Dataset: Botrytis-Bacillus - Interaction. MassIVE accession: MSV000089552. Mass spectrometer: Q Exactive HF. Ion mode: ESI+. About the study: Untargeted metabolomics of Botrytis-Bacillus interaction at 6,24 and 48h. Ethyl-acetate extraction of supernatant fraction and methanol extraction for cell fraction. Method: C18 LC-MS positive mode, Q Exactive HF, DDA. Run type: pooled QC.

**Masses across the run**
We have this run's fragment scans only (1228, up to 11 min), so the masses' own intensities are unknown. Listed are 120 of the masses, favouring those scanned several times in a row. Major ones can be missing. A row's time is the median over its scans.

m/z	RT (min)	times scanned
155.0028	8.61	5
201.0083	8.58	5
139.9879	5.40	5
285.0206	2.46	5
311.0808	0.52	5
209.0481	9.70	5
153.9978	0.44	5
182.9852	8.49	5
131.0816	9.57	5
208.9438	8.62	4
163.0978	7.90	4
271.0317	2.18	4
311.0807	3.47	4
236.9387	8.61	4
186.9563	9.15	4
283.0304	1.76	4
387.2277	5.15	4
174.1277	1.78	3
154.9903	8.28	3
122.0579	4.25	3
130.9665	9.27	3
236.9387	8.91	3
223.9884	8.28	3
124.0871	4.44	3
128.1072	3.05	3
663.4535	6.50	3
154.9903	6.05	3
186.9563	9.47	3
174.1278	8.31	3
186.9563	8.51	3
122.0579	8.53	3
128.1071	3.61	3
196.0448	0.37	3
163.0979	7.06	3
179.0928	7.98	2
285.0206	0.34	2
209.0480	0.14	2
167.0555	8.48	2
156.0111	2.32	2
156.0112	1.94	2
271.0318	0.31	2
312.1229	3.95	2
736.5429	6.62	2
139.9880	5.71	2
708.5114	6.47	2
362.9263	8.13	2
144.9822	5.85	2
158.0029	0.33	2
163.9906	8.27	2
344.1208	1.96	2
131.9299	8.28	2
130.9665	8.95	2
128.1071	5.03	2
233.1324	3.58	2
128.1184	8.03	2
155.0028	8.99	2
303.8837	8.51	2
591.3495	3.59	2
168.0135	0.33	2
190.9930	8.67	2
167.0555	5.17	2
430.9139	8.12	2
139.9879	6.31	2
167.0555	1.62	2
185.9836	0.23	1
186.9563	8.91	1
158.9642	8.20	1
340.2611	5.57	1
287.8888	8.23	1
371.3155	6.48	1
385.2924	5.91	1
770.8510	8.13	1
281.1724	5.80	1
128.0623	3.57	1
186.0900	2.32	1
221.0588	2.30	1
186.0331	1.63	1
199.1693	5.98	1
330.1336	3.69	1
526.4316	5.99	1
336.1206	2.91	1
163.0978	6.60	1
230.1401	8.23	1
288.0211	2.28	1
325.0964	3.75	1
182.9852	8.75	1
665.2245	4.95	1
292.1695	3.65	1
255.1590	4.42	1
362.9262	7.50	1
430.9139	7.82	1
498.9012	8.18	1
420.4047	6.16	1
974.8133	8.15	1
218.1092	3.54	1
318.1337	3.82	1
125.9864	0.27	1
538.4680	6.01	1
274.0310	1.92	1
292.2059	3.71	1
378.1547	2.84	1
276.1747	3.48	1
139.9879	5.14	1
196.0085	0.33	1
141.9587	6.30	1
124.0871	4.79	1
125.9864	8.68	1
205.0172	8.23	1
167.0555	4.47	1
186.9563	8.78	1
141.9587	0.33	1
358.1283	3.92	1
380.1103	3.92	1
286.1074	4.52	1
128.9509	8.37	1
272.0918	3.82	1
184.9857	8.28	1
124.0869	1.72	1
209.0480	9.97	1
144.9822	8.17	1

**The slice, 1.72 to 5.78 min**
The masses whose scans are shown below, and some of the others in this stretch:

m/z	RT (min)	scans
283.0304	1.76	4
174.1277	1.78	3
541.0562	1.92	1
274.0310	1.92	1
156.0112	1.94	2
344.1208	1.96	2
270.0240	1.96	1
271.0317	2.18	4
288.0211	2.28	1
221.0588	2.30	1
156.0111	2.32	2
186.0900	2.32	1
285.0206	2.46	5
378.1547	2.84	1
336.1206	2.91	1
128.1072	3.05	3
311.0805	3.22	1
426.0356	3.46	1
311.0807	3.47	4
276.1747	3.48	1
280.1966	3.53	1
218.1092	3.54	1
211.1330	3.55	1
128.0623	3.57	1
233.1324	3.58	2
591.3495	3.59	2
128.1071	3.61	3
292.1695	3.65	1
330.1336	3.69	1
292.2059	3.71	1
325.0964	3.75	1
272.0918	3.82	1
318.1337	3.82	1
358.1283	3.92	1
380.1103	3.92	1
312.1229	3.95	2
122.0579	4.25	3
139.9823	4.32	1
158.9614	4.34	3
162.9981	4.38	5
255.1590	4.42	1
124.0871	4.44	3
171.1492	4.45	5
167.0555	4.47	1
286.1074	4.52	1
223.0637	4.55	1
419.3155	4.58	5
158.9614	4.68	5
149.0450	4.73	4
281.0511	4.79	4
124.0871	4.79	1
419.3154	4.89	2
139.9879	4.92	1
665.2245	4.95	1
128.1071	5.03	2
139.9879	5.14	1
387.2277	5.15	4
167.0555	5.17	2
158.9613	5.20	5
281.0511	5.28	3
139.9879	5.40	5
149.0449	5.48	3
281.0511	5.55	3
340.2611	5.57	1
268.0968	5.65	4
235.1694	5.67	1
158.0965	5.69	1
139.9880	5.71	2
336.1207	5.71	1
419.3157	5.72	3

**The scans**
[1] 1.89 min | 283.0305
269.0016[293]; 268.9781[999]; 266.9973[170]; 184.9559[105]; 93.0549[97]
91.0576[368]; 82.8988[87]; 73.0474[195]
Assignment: Likely inorganic or metal-containing ion. A better scan would help confirm this.

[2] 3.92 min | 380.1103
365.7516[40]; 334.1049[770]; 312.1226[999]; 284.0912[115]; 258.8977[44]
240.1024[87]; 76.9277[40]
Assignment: Tentative composition C19H19NNaO6+. This ion alone may not settle the call.

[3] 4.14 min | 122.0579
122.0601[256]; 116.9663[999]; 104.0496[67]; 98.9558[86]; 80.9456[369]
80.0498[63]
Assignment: Likely inorganic or metal-containing ion.

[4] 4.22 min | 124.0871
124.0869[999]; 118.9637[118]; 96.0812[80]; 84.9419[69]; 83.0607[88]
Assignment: The ion is C6H10N3+.

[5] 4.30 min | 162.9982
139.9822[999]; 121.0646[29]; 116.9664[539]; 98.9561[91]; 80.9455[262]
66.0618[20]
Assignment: Likely inorganic or metal-containing ion.

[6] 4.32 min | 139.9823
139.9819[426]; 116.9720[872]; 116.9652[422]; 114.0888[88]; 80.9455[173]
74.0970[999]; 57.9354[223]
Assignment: Likely inorganic or metal-containing ion.

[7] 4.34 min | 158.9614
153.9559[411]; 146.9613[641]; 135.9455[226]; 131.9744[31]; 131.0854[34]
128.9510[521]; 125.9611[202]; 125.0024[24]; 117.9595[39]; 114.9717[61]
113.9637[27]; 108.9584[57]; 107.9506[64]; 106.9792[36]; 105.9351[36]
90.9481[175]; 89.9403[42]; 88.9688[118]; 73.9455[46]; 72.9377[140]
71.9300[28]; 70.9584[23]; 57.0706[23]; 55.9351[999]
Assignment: Likely salt cluster ion.

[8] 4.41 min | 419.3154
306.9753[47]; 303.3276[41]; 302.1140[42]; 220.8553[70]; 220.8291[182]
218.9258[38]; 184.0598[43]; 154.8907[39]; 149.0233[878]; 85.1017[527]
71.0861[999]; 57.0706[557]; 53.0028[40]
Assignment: C26H43O4+; most likely C26H42O4 as [M+H]+. No structure assigned. Likely class: Benzene and substituted derivatives.
Peak formulas, by exact mass: 149.0233 C8H5O3+; 85.1017 C6H13+; 71.0861 C5H11+; 57.0706 C4H9+; 53.0028 C3HO+

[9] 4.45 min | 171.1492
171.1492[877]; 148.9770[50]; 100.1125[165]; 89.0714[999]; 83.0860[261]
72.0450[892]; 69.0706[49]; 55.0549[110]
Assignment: C9H19N2O+; most likely C9H18N2O as [M+H]+. No structure assigned.
Peak formulas, by exact mass: 171.1492 precursor; 100.1125 C6H14N+ (C3H5NO lost); 89.0714 C3H9N2O+ (C6H10 lost); 83.0860 C6H11+ (C3H8N2O lost); 72.0450 C3H6NO+ (C6H13N lost); 69.0706 C5H9+; 55.0549 C4H7+
Candidates for C9H18N2O [M+H]+, with the chance of each: 3-Cyclohexyl-1,1-dimethylurea, CN(C)C(=O)NC1CCCCC1 0.28; something else 0.72

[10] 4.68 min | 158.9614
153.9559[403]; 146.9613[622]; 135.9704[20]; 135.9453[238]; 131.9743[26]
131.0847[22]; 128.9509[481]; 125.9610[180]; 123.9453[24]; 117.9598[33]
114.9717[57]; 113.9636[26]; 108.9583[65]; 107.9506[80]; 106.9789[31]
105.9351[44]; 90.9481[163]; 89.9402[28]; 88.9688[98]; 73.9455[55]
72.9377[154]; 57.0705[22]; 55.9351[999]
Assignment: Likely salt cluster ion.

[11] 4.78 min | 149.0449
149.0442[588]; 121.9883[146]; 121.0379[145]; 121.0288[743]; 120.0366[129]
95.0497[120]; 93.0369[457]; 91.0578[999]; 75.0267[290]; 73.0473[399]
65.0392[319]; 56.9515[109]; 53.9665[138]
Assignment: Fragments with one fitting formula: 95.0497 C6H7O+. Formula: undetermined. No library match.

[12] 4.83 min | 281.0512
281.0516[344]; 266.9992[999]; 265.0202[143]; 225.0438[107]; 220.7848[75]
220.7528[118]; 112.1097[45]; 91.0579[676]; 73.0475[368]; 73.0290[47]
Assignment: Likely siloxane background ion.

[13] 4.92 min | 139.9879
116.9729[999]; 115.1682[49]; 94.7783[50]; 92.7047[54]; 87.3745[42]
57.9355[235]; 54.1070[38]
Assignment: Likely inorganic or metal-containing ion. A better scan would help confirm this.

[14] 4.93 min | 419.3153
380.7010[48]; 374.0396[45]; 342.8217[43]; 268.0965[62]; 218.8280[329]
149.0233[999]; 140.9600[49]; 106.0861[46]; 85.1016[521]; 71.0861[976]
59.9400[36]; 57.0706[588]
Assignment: C26H43O4+; most likely C26H42O4 as [M+H]+. No structure assigned. Likely class: Benzene and substituted derivatives.
Peak formulas, by exact mass: 149.0233 C8H5O3+; 85.1016 C6H13+; 71.0861 C5H11+; 57.0706 C4H9+

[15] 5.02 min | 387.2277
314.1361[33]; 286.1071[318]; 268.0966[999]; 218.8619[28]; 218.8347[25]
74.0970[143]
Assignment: Fragments with one fitting formula: 74.0970 C4H12N+. Formula candidates: C22H31N2O4+ 0.21. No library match.

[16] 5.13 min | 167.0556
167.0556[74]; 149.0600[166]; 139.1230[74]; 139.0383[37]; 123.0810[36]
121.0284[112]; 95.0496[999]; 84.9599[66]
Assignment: Formula: undetermined. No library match.

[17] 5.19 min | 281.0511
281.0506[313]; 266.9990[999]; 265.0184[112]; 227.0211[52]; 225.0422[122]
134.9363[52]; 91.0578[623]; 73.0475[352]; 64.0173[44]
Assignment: Likely siloxane background ion.

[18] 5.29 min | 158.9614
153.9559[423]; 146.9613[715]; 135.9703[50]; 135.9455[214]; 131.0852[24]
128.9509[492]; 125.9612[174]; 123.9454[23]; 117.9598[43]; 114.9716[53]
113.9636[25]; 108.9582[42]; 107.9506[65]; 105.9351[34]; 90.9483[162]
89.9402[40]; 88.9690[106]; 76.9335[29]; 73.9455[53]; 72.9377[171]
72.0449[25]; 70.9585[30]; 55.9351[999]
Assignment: Likely salt cluster ion.

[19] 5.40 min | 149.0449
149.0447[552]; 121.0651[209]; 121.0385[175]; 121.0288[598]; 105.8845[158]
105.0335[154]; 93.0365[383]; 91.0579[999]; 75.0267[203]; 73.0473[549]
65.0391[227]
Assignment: Formula: undetermined. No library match.

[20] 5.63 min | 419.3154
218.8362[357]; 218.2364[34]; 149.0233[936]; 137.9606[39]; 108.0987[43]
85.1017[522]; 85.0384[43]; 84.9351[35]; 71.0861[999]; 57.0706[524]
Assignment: C26H43O4+; most likely C26H42O4 as [M+H]+. No structure assigned. Likely class: Benzene and substituted derivatives.
Peak formulas, by exact mass: 149.0233 C8H5O3+; 85.1017 C6H13+; 71.0861 C5H11+; 57.0706 C4H9+

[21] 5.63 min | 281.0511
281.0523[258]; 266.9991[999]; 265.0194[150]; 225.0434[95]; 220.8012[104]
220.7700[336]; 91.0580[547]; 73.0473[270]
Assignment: Likely siloxane background ion.

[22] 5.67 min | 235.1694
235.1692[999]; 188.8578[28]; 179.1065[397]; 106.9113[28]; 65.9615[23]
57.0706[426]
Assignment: C15H23O2+; most likely C15H22O2 as [M+H]+. No structure assigned.
Peak formulas, by exact mass: 235.1692 precursor; 179.1065 C11H15O2+ (C4H8 lost); 57.0706 C4H9+
Candidates for C15H22O2 [M+H]+, with the chance of each: 3,5-Ditert-butyl-4-hydroxybenzaldehyde, CC(C)(C)c1cc(C=O)cc(C(C)(C)C)c1O 0.44; 3,5-Di-tert-butylsalicylaldehyde, CC(C)(C)c1cc(C=O)c(O)c(C(C)(C)C)c1 0.08; something else 0.48

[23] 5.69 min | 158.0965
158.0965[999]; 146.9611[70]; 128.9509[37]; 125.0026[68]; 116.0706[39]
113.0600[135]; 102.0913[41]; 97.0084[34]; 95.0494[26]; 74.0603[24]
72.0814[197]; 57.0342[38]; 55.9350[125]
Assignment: Tentative composition C11H12N+. Possibly formed in the source.

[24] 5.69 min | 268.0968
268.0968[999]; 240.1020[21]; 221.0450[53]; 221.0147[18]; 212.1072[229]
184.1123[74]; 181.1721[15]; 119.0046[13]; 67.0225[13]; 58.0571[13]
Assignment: The ion is C16H14NO3+. Likely class: Coumarins and derivatives.
Peak formulas, by exact mass: 268.0968 precursor; 240.1020 C15H14NO2+ (CO lost); 212.1072 C14H14NO+ (C2O2 lost); 184.1123 C13H14N+ (C3O3 lost)

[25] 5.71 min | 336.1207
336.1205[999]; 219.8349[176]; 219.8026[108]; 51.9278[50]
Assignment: The ion is C18H19NNaO4+. This ion alone may not settle the call.

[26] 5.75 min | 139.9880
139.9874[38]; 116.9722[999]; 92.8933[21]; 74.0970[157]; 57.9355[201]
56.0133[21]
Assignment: Likely inorganic or metal-containing ion.

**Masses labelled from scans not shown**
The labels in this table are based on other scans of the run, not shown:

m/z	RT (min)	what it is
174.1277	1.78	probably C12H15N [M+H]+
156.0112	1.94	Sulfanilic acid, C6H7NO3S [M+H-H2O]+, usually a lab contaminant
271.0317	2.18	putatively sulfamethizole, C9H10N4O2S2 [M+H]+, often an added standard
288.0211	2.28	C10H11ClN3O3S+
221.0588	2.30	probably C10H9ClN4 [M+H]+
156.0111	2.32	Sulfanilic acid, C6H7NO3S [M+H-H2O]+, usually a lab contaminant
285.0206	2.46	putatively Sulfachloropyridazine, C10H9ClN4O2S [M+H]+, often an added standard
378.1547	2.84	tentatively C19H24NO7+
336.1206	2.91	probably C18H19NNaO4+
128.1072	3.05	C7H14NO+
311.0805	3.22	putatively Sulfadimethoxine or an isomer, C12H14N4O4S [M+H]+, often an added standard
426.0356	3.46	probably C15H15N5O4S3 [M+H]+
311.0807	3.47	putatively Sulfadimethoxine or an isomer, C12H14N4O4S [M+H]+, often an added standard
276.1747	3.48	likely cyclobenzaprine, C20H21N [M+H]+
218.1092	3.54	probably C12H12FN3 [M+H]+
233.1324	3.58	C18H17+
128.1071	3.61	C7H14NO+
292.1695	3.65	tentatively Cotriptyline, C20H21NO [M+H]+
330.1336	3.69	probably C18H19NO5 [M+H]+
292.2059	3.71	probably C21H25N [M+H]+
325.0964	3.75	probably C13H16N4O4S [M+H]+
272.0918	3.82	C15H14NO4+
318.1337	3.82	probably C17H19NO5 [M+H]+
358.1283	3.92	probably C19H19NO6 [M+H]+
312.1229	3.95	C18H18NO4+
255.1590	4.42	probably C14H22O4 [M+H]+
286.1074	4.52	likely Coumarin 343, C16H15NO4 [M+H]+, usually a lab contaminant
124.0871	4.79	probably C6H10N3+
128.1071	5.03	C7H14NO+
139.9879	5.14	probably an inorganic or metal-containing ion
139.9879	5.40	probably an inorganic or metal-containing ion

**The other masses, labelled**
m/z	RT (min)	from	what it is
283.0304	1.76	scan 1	probably an inorganic or metal-containing ion
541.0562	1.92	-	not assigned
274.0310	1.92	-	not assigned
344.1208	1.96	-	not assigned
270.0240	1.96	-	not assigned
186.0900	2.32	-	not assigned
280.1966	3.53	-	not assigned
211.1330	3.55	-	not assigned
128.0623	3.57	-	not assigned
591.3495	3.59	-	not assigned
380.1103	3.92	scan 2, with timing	probably [M+Na]+ of the molecule that gives 358.1283 (C19H19NO6)
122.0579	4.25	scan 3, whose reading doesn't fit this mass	not assigned
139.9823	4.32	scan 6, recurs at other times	probably an inorganic or metal-containing ion (perhaps background, or a peak's tail)
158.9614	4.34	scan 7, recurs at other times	probably a salt cluster ion (perhaps background, or a peak's tail)
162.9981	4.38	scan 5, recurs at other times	probably an inorganic or metal-containing ion (perhaps background, or a peak's tail)
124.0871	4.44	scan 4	probably C6H10N3+
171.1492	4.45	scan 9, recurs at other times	probably C9H18N2O [M+H]+ (perhaps background, or a peak's tail)
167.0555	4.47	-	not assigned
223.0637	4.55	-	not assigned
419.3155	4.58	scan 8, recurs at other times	probably C26H42O4 [M+H]+ (perhaps background, or a peak's tail)
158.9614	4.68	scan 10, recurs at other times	probably a salt cluster ion (perhaps background, or a peak's tail)
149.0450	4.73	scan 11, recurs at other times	not assigned (perhaps background, or a peak's tail)
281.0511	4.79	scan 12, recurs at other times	probably a siloxane background ion (perhaps background, or a peak's tail)
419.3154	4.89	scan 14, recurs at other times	probably C26H42O4 [M+H]+ (perhaps background, or a peak's tail)
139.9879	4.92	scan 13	probably an inorganic or metal-containing ion
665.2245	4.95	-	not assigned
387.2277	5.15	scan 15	not assigned
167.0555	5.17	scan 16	not assigned
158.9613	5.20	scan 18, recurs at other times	probably a salt cluster ion (perhaps background, or a peak's tail)
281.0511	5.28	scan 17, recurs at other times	probably a siloxane background ion (perhaps background, or a peak's tail)
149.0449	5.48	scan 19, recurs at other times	not assigned (perhaps background, or a peak's tail)
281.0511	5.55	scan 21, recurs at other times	probably a siloxane background ion (perhaps background, or a peak's tail)
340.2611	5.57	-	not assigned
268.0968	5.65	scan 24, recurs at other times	C16H14NO3+ (perhaps background, or a peak's tail)
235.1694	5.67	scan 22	probably C15H22O2 [M+H]+
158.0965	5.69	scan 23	tentatively C11H12N+
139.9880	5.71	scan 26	probably an inorganic or metal-containing ion
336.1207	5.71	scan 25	probably C18H19NNaO4+
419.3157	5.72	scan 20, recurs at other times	probably C26H42O4 [M+H]+ (perhaps background, or a peak's tail)

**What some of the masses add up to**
- At 3.92 min, 2 masses probably come from one molecule, C19H19NO6: 358.1283 [M+H]+ and 380.1103 [M+Na]+.